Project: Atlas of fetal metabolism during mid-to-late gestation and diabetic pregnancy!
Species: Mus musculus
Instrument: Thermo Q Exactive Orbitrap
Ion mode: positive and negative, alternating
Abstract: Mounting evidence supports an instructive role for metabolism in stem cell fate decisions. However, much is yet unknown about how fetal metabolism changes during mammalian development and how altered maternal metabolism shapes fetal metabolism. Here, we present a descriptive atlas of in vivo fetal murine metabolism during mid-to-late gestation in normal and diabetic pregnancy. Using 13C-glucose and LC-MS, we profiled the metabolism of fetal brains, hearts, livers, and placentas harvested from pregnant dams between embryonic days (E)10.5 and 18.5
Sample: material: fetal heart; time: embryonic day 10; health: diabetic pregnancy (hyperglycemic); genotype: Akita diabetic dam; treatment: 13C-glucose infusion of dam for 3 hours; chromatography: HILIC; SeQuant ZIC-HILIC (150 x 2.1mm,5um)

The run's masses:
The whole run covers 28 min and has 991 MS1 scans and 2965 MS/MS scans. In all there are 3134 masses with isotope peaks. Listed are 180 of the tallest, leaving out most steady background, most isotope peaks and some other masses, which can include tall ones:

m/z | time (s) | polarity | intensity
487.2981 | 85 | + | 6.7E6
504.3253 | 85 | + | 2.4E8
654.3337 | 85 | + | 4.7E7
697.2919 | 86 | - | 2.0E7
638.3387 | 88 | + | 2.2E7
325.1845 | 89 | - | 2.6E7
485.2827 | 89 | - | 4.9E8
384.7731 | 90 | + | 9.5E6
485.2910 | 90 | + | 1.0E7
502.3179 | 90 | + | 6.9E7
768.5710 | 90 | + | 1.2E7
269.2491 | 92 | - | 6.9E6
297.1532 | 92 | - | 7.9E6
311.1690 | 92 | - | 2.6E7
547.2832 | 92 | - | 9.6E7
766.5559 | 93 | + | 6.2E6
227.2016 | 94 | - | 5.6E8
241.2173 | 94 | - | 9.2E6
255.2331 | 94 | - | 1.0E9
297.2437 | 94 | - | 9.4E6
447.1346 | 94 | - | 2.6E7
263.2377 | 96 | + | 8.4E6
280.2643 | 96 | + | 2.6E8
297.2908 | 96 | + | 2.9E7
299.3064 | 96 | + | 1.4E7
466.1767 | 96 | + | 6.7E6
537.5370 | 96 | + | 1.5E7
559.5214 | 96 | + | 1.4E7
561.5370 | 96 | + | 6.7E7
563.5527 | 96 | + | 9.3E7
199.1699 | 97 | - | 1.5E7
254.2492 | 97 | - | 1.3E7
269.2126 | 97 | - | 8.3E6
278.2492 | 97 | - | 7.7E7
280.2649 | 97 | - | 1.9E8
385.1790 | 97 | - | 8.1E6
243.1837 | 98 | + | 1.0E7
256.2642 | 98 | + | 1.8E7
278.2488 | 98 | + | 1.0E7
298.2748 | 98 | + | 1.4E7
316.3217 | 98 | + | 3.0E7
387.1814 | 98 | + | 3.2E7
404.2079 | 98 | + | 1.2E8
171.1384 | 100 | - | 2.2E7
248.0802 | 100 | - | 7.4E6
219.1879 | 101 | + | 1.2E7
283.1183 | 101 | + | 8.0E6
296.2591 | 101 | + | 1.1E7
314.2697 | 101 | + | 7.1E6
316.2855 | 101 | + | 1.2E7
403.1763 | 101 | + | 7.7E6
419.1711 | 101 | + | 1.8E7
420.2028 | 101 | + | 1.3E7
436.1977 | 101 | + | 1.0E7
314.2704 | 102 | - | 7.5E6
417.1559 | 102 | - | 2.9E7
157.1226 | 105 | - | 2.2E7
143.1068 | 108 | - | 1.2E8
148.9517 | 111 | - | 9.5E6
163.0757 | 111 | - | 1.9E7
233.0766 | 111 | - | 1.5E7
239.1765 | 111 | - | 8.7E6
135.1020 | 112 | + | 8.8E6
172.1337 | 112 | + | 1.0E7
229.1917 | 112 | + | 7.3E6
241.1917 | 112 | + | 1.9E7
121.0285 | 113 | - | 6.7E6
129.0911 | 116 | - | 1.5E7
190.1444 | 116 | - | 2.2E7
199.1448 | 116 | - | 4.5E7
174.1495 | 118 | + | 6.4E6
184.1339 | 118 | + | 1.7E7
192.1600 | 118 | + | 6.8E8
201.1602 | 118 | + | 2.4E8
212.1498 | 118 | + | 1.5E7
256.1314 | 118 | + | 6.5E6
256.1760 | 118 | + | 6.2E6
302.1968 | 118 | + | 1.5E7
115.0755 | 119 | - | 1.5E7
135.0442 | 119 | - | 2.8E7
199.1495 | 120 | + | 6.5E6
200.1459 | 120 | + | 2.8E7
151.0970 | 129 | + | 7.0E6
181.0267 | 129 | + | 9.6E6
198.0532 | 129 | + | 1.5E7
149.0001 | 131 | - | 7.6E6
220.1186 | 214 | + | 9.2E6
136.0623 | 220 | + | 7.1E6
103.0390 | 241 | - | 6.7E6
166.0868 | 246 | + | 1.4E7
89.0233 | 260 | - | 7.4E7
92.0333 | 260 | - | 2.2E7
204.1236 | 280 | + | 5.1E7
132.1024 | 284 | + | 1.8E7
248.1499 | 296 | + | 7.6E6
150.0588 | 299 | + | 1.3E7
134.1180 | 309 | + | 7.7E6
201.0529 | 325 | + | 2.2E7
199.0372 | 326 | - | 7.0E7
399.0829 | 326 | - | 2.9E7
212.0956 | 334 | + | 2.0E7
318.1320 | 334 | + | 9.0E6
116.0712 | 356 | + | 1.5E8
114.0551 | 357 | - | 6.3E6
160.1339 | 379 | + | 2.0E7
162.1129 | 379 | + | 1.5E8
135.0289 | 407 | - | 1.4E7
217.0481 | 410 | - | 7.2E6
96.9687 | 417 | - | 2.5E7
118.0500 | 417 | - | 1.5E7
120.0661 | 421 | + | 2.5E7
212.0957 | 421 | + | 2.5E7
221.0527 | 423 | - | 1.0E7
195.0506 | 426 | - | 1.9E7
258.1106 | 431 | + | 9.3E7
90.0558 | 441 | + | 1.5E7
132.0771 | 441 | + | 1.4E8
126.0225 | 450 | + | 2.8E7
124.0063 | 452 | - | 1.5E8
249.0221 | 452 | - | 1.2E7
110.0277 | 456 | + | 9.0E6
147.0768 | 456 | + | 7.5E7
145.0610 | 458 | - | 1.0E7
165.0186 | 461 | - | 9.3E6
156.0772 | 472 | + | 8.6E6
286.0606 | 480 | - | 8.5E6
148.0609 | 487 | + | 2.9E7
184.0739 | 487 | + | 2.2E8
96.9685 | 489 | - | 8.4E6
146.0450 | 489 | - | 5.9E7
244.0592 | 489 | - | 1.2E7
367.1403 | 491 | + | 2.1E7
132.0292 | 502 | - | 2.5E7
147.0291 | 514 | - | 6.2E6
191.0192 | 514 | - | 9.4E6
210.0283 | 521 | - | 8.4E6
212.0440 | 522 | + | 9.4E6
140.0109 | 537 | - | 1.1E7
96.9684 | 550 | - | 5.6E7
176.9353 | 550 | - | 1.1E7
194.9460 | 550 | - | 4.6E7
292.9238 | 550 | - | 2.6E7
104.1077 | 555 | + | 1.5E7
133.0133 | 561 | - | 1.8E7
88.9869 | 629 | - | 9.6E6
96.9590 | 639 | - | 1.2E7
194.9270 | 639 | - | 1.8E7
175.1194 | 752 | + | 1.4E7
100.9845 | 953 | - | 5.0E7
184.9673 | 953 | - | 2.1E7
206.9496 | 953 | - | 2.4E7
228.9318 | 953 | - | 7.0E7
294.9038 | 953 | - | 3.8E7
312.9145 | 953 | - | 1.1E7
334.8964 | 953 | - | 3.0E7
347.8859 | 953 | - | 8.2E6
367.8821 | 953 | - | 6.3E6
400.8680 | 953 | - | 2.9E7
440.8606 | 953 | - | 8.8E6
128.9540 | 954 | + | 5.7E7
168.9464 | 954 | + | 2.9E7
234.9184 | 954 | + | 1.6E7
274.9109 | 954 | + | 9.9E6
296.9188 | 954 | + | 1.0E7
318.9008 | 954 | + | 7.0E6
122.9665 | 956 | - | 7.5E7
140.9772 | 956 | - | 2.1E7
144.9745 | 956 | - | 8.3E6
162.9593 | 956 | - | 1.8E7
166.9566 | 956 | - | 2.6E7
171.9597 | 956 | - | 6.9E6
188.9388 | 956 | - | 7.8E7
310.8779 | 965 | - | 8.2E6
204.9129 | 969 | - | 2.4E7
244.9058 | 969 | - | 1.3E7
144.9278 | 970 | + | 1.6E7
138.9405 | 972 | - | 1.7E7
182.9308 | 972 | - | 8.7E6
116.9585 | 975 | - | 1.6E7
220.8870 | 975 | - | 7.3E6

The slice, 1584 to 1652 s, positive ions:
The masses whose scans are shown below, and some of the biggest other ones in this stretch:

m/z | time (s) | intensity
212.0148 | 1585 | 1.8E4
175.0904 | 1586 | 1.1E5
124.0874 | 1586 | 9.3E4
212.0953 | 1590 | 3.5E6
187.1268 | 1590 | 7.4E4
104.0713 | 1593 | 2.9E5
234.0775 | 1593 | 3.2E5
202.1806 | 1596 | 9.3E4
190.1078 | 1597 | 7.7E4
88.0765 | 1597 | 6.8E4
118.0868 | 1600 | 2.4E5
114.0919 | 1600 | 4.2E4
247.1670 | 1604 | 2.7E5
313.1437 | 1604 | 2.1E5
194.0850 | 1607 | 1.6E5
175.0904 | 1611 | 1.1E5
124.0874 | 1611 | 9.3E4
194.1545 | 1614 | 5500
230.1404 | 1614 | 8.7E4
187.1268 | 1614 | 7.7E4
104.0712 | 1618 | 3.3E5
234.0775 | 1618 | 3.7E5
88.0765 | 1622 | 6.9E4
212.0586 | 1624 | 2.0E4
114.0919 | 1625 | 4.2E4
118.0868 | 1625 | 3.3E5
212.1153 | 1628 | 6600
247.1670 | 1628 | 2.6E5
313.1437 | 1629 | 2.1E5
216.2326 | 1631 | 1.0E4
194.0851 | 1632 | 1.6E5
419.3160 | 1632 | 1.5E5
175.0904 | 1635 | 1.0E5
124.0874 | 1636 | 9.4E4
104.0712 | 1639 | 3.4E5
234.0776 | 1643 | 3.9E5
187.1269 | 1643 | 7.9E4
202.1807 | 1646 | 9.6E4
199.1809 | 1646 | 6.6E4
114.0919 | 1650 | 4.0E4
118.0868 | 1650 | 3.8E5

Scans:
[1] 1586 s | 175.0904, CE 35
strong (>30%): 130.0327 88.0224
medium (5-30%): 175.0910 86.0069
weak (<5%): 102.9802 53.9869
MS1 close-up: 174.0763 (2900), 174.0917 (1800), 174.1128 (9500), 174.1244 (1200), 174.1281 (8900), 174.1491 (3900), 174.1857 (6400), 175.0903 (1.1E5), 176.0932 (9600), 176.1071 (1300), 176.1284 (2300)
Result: [M+H]+ of C7H14N2OS; best candidate, uncertain: N,N-dimethylmorpholine-4-carbothioamide, CN(C)C(=S)N1CCOCC1. Estimated probability 0.59.
Assigned peaks:
86.0069 = C3H4NS+
88.0224 = C3H6NS+
130.0327 = C5H8NOS+
175.0910 = precursor
Chance of each structure for C7H14N2OS [M+H]+:
N,N-dimethylmorpholine-4-carbothioamide, CN(C)C(=S)N1CCOCC1 0.59
none of these 0.41

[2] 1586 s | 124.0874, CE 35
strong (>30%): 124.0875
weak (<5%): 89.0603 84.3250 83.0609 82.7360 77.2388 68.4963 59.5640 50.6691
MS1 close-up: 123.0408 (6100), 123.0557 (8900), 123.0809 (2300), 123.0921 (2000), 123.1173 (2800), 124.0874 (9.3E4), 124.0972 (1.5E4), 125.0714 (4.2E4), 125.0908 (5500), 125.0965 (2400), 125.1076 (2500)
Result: Composition C6H10N3+; not identified further. This scan alone may not settle the call.

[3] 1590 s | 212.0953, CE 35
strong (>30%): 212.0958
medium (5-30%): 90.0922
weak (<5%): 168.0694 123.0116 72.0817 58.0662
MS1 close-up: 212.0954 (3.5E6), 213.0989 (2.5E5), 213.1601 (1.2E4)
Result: Composition C7H18NO4S+; not identified further. Estimated probability 1.00. Class: Organic sulfonic acids and derivatives.
Assigned peaks:
58.0662 = C3H8N+
72.0817 = C4H10N+
90.0922 = C4H12NO+
123.0116 = C3H7O3S+
168.0694 = C5H14NO3S+
212.0958 = precursor

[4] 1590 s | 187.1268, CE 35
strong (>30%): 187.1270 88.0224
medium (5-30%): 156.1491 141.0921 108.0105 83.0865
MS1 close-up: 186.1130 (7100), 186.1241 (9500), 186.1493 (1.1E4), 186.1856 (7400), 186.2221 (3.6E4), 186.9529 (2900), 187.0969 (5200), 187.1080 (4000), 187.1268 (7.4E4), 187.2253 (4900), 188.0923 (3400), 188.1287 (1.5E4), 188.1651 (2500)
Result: Likely formula C9H18N2S ([M+H]+, ion C9H19N2S+). Estimated probability 0.70.
Assigned peaks:
83.0865 = C6H11+
88.0224 = C3H6NS+
187.1270 = precursor
Chance of each structure for C9H18N2S [M+H]+:
3-cyclohexyl-1,1-dimethylthiourea, CN(C)C(=S)NC1CCCCC1 0.11
3-butyl-2,3,6,7-tetrahydro-1,4-thiazepin-5-amine, CCCCC1CSCCC(N)=N1 0.04
none of these 0.85

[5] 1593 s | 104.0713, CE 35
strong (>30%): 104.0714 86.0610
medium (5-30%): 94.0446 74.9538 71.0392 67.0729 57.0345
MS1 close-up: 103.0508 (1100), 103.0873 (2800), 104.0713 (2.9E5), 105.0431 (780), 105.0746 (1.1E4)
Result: Ion formula probably C4H10NO2+. Estimated probability 0.82.
Assigned peaks:
57.0345 = C3H5O+
86.0610 = C4H8NO+
104.0714 = precursor

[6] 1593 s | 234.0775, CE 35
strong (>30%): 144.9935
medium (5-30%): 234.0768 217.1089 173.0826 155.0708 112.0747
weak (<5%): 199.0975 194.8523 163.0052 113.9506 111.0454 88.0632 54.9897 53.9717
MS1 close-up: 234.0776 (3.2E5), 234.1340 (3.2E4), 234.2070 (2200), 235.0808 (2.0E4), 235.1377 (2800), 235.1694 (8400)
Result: [M+Na]+ of C7H17NO4S; best candidate, uncertain: C[N+](C)(CCO)CCCS(=O)(=O)[O-]. Estimated probability 0.59. Class: Organic sulfonic acids and derivatives.
Assigned peaks:
111.0454 = C6H7O2+
112.0747 = C4H11NNaO+
144.9935 = C3H6NaO3S+
163.0052 = C3H8NaO4S+
234.0768 = precursor
Chance of each structure for C7H17NO4S [M+Na]+:
C[N+](C)(CCO)CCCS(=O)(=O)[O-] 0.59
none of these 0.41

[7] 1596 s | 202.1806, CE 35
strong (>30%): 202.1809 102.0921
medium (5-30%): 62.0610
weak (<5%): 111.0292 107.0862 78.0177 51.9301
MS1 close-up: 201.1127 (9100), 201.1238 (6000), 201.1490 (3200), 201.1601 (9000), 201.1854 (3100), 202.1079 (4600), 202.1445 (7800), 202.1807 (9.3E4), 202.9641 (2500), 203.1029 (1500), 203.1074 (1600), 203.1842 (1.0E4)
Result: Likely 4-Hydroxy-1-(2-hydroxyethyl)-2,2,6,6-tetramethylpiperidine, CC1(C)CC(O)CC(C)(C)N1CCO (C11H23NO2, [M+H]+). Estimated probability 0.75.
Assigned peaks:
62.0610 = C2H8NO+
102.0921 = C5H12NO+
107.0862 = C8H11+
202.1809 = precursor
Chance of each structure for C11H23NO2 [M+H]+:
4-Hydroxy-1-(2-hydroxyethyl)-2,2,6,6-tetramethylpiperidine, CC1(C)CC(O)CC(C)(C)N1CCO 0.75
none of these 0.25

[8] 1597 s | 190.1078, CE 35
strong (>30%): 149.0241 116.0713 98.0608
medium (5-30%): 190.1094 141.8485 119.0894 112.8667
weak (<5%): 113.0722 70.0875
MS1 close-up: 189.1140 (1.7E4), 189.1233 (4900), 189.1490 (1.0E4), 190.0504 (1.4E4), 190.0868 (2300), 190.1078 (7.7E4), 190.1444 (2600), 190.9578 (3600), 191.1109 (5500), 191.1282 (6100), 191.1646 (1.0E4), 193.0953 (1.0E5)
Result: Composition C8H16NO4+; not identified further. Estimated probability 0.98. Class: Carboxylic acids and derivatives. This scan alone may not settle the call.
Assigned peaks:
98.0608 = C5H8NO+
116.0713 = C5H10NO2+
190.1094 = precursor

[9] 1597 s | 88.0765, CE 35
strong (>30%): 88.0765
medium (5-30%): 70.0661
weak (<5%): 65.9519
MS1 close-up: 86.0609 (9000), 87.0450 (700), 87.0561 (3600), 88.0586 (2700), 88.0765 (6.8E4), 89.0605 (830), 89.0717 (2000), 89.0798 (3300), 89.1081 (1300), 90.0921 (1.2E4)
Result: Ion formula probably C4H10NO+. May be an in-source fragment. Estimated probability 0.77.
Assigned peaks:
70.0661 = C4H8N+
88.0765 = precursor

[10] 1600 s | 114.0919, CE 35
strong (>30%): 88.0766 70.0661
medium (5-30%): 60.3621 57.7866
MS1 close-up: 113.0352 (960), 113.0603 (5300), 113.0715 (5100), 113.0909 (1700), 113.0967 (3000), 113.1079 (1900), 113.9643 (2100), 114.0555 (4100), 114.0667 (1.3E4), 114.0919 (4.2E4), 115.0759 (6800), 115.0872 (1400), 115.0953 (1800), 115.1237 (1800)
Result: Likely formula C6H11NO ([M+H]+, ion C6H12NO+). Estimated probability 0.86.
Assigned peaks:
70.0661 = C4H8N+
88.0766 = C4H10NO+
Chance of each structure for C6H13NO2 [M+H-H2O]+:
4-(2-Hydroxyethyl)morpholine, OCCN1CCOCC1 0.16
none of these 0.84

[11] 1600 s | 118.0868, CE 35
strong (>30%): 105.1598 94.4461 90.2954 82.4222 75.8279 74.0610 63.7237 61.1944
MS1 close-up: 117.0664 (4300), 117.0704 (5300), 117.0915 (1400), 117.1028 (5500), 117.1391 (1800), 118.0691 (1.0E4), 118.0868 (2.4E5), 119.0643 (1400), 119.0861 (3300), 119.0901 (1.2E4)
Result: Composition C5H12NO2+; not identified further. This scan alone may not settle the call. Much of the strong signal is not assigned to this ion.

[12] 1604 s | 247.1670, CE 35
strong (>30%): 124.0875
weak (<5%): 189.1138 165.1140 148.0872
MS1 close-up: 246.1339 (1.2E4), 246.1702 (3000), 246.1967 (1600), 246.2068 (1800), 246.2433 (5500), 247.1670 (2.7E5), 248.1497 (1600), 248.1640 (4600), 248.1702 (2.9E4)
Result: Ion formula probably C12H19N6+. Estimated probability 0.74.
Assigned peaks:
124.0875 = C6H10N3+
148.0872 = C8H10N3+
165.1140 = C8H13N4+

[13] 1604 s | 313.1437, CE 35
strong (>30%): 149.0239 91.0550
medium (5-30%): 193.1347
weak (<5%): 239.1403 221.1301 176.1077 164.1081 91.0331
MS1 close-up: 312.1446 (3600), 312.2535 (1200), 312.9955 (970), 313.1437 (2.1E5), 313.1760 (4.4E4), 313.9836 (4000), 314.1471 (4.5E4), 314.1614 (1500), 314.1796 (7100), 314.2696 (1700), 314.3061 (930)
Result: Fragments with one fitting formula: 91.0550 C7H7+. Possible markers: 91.0550 (benzyl or tropylium). Candidate ion formulas, none certain: C14H22ClN4O2+, score 0.08. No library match.

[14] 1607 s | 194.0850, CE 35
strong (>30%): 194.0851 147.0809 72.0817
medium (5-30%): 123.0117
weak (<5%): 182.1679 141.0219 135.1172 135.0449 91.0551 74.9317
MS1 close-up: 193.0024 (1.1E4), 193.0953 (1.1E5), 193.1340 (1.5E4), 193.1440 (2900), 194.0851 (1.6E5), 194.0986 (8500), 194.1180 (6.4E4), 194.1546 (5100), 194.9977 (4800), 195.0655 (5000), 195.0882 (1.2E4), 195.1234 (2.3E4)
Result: Likely formula C7H17NO4S ([M+H-H2O]+, ion C7H16NO3S+). This scan alone may not settle the call. Estimated probability 0.71.
Assigned peaks:
72.0817 = C4H10N+
91.0551 = C7H7+
123.0117 = C3H7O3S+
194.0851 = precursor
Chance of each structure for C7H17NO4S [M+H-H2O]+:
3-[2-hydroxypropyl(methyl)amino]propane-1-sulfonic acid, CC(O)CN(C)CCCS(=O)(=O)O 0.32
none of these 0.68

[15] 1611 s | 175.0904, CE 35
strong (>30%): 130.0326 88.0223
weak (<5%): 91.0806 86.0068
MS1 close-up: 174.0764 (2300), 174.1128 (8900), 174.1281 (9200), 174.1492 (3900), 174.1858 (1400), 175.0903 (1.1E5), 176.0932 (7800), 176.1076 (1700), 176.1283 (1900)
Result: [M+H]+ of C7H14N2OS; best candidate, uncertain: N,N-dimethylmorpholine-4-carbothioamide, CN(C)C(=S)N1CCOCC1. Estimated probability 0.59.
Assigned peaks:
86.0068 = C3H4NS+
88.0223 = C3H6NS+
130.0326 = C5H8NOS+
Chance of each structure for C7H14N2OS [M+H]+:
N,N-dimethylmorpholine-4-carbothioamide, CN(C)C(=S)N1CCOCC1 0.59
none of these 0.41

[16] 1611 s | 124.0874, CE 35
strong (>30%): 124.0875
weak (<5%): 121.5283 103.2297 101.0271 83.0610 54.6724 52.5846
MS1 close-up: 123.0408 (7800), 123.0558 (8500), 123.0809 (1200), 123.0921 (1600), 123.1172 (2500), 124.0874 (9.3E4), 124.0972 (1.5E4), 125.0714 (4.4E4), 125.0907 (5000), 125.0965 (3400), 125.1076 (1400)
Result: Composition C6H10N3+; not identified further. This scan alone may not settle the call.

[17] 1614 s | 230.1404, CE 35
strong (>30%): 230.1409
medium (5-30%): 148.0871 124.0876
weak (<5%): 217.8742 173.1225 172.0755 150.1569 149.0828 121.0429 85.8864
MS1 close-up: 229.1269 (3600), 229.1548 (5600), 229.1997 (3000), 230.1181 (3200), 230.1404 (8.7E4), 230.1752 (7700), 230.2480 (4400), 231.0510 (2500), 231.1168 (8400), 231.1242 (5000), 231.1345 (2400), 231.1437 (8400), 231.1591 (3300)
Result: Composition C12H16N5+; not identified further. Estimated probability 0.96. Class: Diazines. This scan alone may not settle the call.
Assigned peaks:
124.0876 = C6H10N3+
148.0871 = C8H10N3+
149.0828 = C7H9N4+
172.0755 = C9H8N4+•
230.1409 = precursor

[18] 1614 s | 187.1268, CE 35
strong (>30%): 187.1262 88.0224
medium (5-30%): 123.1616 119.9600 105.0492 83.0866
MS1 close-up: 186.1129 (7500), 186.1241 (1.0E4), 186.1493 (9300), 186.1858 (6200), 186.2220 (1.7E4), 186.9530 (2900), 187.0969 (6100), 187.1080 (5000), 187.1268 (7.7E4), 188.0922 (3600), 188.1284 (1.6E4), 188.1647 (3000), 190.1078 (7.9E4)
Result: Ion formula probably C9H19N2S+. Estimated probability 0.90.
Assigned peaks:
83.0866 = C6H11+
88.0224 = C3H6NS+
105.0492 = C3H9N2S+
187.1262 = precursor
Chance of each structure for C9H18N2S [M+H]+:
3-cyclohexyl-1,1-dimethylthiourea, CN(C)C(=S)NC1CCCCC1 0.10
CSCC(N)=NC1CCCCC1 (in silico) 0.09
3-butyl-2,3,6,7-tetrahydro-1,4-thiazepin-5-amine, CCCCC1CSCCC(N)=N1 0.05
1-cyclohexyl-3-ethylthiourea, CCNC(=S)NC1CCCCC1 0.04
none of these 0.72

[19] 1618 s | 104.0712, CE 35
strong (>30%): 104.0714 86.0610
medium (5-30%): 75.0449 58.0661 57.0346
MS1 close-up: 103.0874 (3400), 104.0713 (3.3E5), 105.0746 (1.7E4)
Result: [M+H]+ of C4H9NO2; best candidate, uncertain: 3-aminoisobutanoic acid, CC(CN)C(=O)O. Estimated probability 0.62.
Assigned peaks:
57.0346 = C3H5O+
58.0661 = C3H8N+
75.0449 = C3H7O2+
86.0610 = C4H8NO+
104.0714 = precursor
Chance of each structure for C4H9NO2 [M+H]+:
3-aminoisobutanoic acid, CC(CN)C(=O)O 0.62
none of these 0.38

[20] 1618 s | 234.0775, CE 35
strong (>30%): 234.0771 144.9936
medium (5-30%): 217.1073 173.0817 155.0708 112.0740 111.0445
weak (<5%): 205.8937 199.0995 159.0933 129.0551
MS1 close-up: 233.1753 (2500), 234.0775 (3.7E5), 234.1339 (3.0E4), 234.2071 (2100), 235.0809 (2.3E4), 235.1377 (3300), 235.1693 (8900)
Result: [M+Na]+ of C7H17NO4S; best candidate, uncertain: C[N+](C)(CCO)CCCS(=O)(=O)[O-]. Estimated probability 0.59.
Assigned peaks:
111.0445 = C6H7O2+
112.0740 = C4H11NNaO+
144.9936 = C3H6NaO3S+
234.0771 = precursor
Chance of each structure for C7H17NO4S [M+Na]+:
C[N+](C)(CCO)CCCS(=O)(=O)[O-] 0.59
none of these 0.41

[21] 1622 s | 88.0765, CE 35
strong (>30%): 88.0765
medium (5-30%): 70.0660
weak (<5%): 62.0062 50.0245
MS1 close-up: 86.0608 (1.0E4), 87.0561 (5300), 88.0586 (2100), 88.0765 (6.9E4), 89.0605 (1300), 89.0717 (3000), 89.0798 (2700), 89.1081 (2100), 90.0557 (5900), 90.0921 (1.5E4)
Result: Likely formula C4H9NO ([M+H]+, ion C4H10NO+). This scan alone may not settle the call. Estimated probability 0.82.
Assigned peaks:
70.0660 = C4H8N+
88.0765 = precursor
Chance of each structure for C4H9NO [M+H]+:
Dimethylacetamide, CC(=O)N(C)C 0.12
1-hydroxy-2,2-dimethylaziridine, CC1(C)CN1O 0.05
Isobutyramide, CC(C)C(N)=O 0.05
none of these 0.78

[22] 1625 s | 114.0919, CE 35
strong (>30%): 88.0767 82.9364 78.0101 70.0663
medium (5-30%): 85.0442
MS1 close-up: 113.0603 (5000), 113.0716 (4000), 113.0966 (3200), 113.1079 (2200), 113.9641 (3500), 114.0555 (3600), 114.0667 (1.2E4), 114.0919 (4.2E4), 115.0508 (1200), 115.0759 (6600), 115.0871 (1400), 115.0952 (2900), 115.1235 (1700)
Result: Likely formula C6H11NO ([M+H]+, ion C6H12NO+). Estimated probability 0.74.
Assigned peaks:
70.0663 = C4H8N+
88.0767 = C4H10NO+
Chance of each structure for C6H11NO [M+H]+:
2,4,5-trimethyl-2,5-dihydro-1,3-oxazole, CC1=NC(C)OC1C 0.26
none of these 0.74

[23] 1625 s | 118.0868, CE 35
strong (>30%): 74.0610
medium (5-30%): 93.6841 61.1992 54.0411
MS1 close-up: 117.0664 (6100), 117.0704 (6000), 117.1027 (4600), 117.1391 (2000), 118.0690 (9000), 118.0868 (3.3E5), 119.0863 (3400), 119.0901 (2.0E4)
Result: Composition C5H12NO2+; not identified further. Estimated probability 0.99.
Assigned peaks:
74.0610 = C3H8NO+

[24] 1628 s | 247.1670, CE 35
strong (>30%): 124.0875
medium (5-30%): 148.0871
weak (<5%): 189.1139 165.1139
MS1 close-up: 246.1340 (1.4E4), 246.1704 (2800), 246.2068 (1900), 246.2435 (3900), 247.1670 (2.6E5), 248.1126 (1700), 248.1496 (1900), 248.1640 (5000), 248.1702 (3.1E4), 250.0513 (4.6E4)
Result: Ion formula probably C12H19N6+. Estimated probability 0.74.
Assigned peaks:
124.0875 = C6H10N3+
148.0871 = C8H10N3+
165.1139 = C8H13N4+

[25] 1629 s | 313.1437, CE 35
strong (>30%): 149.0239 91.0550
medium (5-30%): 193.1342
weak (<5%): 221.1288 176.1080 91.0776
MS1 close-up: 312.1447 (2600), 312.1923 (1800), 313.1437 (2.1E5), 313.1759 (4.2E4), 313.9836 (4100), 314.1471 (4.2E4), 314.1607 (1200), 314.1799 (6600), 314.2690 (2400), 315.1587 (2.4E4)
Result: Fragments with one fitting formula: 91.0550 C7H7+. Possible markers: 91.0550 (benzyl or tropylium). Candidate ion formulas, none certain: C14H22ClN4O2+, score 0.10. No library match.

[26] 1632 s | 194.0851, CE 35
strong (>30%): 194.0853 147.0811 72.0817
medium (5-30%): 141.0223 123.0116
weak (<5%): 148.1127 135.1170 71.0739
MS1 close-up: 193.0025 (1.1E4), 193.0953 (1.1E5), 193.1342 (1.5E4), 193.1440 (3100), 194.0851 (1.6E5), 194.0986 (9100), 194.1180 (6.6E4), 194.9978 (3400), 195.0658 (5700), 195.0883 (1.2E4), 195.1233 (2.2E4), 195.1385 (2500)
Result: Likely formula C7H17NO4S ([M+H-H2O]+, ion C7H16NO3S+). This scan alone may not settle the call. Estimated probability 0.71.
Assigned peaks:
72.0817 = C4H10N+
123.0116 = C3H7O3S+
194.0853 = precursor
Chance of each structure for C7H17NO4S [M+H-H2O]+:
3-[2-hydroxypropyl(methyl)amino]propane-1-sulfonic acid, CC(O)CN(C)CCCS(=O)(=O)O 0.32
none of these 0.68

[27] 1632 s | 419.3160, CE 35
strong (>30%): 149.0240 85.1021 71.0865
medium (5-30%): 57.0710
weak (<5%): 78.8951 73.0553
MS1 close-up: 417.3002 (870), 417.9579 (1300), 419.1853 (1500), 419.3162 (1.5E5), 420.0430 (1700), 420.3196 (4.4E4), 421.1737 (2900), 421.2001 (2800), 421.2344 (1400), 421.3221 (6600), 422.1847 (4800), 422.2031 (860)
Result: Candidate ion formulas, none certain: C26H43O4+, score 0.90. If C26H43O4+: fragment formulas: 149.0240 C8H5O3+, 85.1021 C6H13+, 71.0865 C5H11+, 57.0710 C4H9+. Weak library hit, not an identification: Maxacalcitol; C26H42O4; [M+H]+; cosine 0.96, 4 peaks.

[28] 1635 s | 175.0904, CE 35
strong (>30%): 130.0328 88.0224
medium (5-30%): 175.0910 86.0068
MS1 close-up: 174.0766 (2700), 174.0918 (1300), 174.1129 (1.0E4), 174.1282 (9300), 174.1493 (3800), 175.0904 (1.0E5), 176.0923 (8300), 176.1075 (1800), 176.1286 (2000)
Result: [M+H]+ of C7H14N2OS; best candidate, uncertain: N,N-dimethylmorpholine-4-carbothioamide, CN(C)C(=S)N1CCOCC1. Estimated probability 0.59.
Assigned peaks:
86.0068 = C3H4NS+
88.0224 = C3H6NS+
130.0328 = C5H8NOS+
175.0910 = precursor
Chance of each structure for C7H14N2OS [M+H]+:
N,N-dimethylmorpholine-4-carbothioamide, CN(C)C(=S)N1CCOCC1 0.59
none of these 0.41

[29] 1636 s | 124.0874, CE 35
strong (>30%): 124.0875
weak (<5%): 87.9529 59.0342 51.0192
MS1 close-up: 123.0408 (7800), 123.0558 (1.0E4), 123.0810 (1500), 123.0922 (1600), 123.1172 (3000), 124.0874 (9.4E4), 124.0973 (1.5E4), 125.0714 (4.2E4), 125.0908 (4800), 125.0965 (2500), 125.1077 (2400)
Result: Composition C6H10N3+; not identified further. This scan alone may not settle the call.

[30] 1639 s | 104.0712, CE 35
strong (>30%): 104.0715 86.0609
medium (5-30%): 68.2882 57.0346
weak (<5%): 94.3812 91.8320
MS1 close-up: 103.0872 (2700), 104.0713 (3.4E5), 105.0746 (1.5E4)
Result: Composition C4H10NO2+; not identified further. Estimated probability 0.92.
Assigned peaks:
57.0346 = C3H5O+
86.0609 = C4H8NO+
104.0715 = precursor

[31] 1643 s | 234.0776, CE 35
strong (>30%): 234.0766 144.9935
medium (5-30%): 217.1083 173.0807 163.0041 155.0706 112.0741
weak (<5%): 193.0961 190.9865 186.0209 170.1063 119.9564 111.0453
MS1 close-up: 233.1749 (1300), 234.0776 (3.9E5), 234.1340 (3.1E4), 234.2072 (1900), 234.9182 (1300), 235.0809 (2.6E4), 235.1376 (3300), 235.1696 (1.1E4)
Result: [M+Na]+ of C7H17NO4S; best candidate, uncertain: C[N+](C)(CCO)CCCS(=O)(=O)[O-]. Estimated probability 0.59. Class: Organic sulfonic acids and derivatives.
Assigned peaks:
111.0453 = C6H7O2+
112.0741 = C4H11NNaO+
144.9935 = C3H6NaO3S+
163.0041 = C3H8NaO4S+
234.0766 = precursor
Chance of each structure for C7H17NO4S [M+Na]+:
C[N+](C)(CCO)CCCS(=O)(=O)[O-] 0.59
none of these 0.41

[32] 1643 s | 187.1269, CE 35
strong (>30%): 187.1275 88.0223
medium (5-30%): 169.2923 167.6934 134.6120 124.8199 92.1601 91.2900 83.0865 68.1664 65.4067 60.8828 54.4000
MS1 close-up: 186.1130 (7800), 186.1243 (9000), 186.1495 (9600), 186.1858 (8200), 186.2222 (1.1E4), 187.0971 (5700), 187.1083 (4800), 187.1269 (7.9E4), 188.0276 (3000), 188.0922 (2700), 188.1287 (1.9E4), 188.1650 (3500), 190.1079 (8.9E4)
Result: Tentatively 3-cyclohexyl-1,1-dimethylthiourea, CN(C)C(=S)NC1CCCCC1 or a related isomer (C9H18N2S, [M+H]+). Estimated probability 0.52.
Assigned peaks:
83.0865 = C6H11+
88.0223 = C3H6NS+
187.1275 = precursor
Chance of each structure for C9H18N2S [M+H]+:
3-cyclohexyl-1,1-dimethylthiourea, CN(C)C(=S)NC1CCCCC1 0.45
none of these 0.55

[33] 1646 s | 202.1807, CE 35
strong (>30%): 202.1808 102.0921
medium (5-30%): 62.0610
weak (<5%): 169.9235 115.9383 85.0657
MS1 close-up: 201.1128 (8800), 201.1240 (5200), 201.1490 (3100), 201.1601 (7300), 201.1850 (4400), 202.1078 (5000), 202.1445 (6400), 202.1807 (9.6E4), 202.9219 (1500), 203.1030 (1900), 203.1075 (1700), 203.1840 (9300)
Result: Likely 4-Hydroxy-1-(2-hydroxyethyl)-2,2,6,6-tetramethylpiperidine, CC1(C)CC(O)CC(C)(C)N1CCO (C11H23NO2, [M+H]+). Estimated probability 0.77. Class: Piperidines.
Assigned peaks:
62.0610 = C2H8NO+
85.0657 = C5H9O+
102.0921 = C5H12NO+
202.1808 = precursor
Chance of each structure for C11H23NO2 [M+H]+:
4-Hydroxy-1-(2-hydroxyethyl)-2,2,6,6-tetramethylpiperidine, CC1(C)CC(O)CC(C)(C)N1CCO 0.77
1-(2-hydroxyethyl)-2,2,5,6-tetramethylpiperidin-4-ol, CC1C(O)CC(C)(C)N(CCO)C1C 0.04
1-(2-hydroxyethyl)-2,2,5,5-tetramethylpiperidin-4-ol, CC1(C)CN(CCO)C(C)(C)CC1O 0.04
none of these 0.15

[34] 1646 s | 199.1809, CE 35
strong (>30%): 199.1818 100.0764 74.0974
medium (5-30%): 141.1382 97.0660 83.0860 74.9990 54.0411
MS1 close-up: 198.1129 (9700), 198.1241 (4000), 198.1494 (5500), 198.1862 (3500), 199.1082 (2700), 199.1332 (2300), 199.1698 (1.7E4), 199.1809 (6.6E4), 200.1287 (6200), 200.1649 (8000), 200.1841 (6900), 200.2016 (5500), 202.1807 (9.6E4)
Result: Likely formula C11H22N2O ([M+H]+, ion C11H23N2O+). Estimated probability 0.94. Class: Organic carbonic acids and derivatives.
Assigned peaks:
74.0974 = C4H12N+
83.0860 = C6H11+
97.0660 = C6H9O+
100.0764 = C5H10NO+
199.1818 = precursor
Chance of each structure for C11H22N2O [M+H]+:
3-cyclohexyl-1,1-diethylurea, CCN(CC)C(=O)NC1CCCCC1 0.20
none of these 0.80

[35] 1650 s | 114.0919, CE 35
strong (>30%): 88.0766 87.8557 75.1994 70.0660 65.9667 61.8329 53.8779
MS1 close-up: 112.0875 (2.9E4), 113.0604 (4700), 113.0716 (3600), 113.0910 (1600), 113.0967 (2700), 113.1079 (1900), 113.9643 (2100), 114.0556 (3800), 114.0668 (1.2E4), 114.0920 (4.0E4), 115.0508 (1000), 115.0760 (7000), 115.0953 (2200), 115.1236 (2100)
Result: Likely formula C6H11NO ([M+H]+, ion C6H12NO+). Estimated probability 0.77.
Assigned peaks:
70.0660 = C4H8N+
88.0766 = C4H10NO+
Chance of each structure for C6H11NO [M+H]+:
2,4,5-trimethyl-2,5-dihydro-1,3-oxazole, CC1=NC(C)OC1C 0.26
none of these 0.74

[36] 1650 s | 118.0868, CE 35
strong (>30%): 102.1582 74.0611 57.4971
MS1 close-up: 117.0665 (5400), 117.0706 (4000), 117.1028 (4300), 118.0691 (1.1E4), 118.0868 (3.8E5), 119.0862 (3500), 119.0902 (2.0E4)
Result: Composition C5H12NO2+; not identified further. This scan alone may not settle the call. Estimated probability 0.97.
Assigned peaks:
74.0611 = C3H8NO+

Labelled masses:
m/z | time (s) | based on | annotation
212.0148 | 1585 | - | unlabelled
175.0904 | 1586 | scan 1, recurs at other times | tentatively N,N-dimethylmorpholine-4-carbothioamide, C7H14N2OS [M+H]+ (perhaps background, or a peak's tail)
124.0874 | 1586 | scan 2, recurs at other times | probably C6H10N3+ (perhaps background, or a peak's tail)
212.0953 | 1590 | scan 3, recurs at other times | C7H18NO4S+ (perhaps background, or a peak's tail)
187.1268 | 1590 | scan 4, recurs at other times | probably C9H18N2S [M+H]+ (perhaps background, or a peak's tail)
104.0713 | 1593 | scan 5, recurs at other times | tentatively C4H10NO2+ (perhaps background, or a peak's tail)
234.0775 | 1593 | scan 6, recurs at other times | tentatively C[N+](C)(CCO)CCCS(=O)(=O)[O-], C7H17NO4S [M+Na]+, usually a lab contaminant (perhaps background, or a peak's tail)
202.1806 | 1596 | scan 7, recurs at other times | likely 4-Hydroxy-1-(2-hydroxyethyl)-2,2,6,6-tetramethylpiperidine, C11H23NO2 [M+H]+, usually a lab contaminant (perhaps background, or a peak's tail)
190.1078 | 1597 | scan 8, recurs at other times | probably C8H16NO4+ (perhaps background, or a peak's tail)
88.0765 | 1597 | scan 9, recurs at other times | tentatively C4H10NO+ (perhaps background, or a peak's tail)
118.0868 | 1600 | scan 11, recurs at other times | probably C5H12NO2+ (the spectrum may be mixed) (perhaps background, or a peak's tail)
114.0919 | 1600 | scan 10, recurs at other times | probably C6H11NO [M+H]+ (perhaps background, or a peak's tail)
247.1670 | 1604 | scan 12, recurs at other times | tentatively C12H19N6+ (perhaps background, or a peak's tail)
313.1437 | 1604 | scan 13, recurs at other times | unlabelled (perhaps background, or a peak's tail)
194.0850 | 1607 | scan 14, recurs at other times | probably C7H17NO4S [M+H-H2O]+ (perhaps background, or a peak's tail)
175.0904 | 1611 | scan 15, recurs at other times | tentatively N,N-dimethylmorpholine-4-carbothioamide, C7H14N2OS [M+H]+ (perhaps background, or a peak's tail)
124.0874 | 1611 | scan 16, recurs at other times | probably C6H10N3+ (perhaps background, or a peak's tail)
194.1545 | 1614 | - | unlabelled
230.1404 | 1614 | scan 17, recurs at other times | probably C12H16N5+ (perhaps background, or a peak's tail)
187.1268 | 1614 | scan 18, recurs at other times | tentatively C9H19N2S+ (perhaps background, or a peak's tail)
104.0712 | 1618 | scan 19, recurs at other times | tentatively 3-aminoisobutanoic acid, C4H9NO2 [M+H]+ (perhaps background, or a peak's tail)
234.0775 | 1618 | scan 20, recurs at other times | tentatively C[N+](C)(CCO)CCCS(=O)(=O)[O-], C7H17NO4S [M+Na]+, usually a lab contaminant (perhaps background, or a peak's tail)
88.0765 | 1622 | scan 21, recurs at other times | probably C4H9NO [M+H]+ (perhaps background, or a peak's tail)
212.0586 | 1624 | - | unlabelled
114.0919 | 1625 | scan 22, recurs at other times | probably C6H11NO [M+H]+ (perhaps background, or a peak's tail)
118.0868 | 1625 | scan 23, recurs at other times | C5H12NO2+ (perhaps background, or a peak's tail)
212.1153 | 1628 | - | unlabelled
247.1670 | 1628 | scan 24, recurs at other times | tentatively C12H19N6+ (perhaps background, or a peak's tail)
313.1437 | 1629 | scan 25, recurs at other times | unlabelled (perhaps background, or a peak's tail)
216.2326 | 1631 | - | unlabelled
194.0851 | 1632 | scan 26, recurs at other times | probably C7H17NO4S [M+H-H2O]+ (perhaps background, or a peak's tail)
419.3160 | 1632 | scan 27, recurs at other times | unlabelled (perhaps background, or a peak's tail)
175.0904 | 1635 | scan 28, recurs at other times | tentatively N,N-dimethylmorpholine-4-carbothioamide, C7H14N2OS [M+H]+ (perhaps background, or a peak's tail)
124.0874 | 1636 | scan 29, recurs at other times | probably C6H10N3+ (perhaps background, or a peak's tail)
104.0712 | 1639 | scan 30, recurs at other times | C4H10NO2+ (perhaps background, or a peak's tail)
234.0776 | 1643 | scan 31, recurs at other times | tentatively C[N+](C)(CCO)CCCS(=O)(=O)[O-], C7H17NO4S [M+Na]+, usually a lab contaminant (perhaps background, or a peak's tail)
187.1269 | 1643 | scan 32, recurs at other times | tentatively 3-cyclohexyl-1,1-dimethylthiourea or an isomer, C9H18N2S [M+H]+ (perhaps background, or a peak's tail)
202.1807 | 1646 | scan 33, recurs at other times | likely 4-Hydroxy-1-(2-hydroxyethyl)-2,2,6,6-tetramethylpiperidine, C11H23NO2 [M+H]+, usually a lab contaminant (perhaps background, or a peak's tail)
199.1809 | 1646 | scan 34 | probably C11H22N2O [M+H]+
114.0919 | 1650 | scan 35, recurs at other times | probably C6H11NO [M+H]+ (perhaps background, or a peak's tail)
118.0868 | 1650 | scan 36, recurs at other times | probably C5H12NO2+ (perhaps background, or a peak's tail)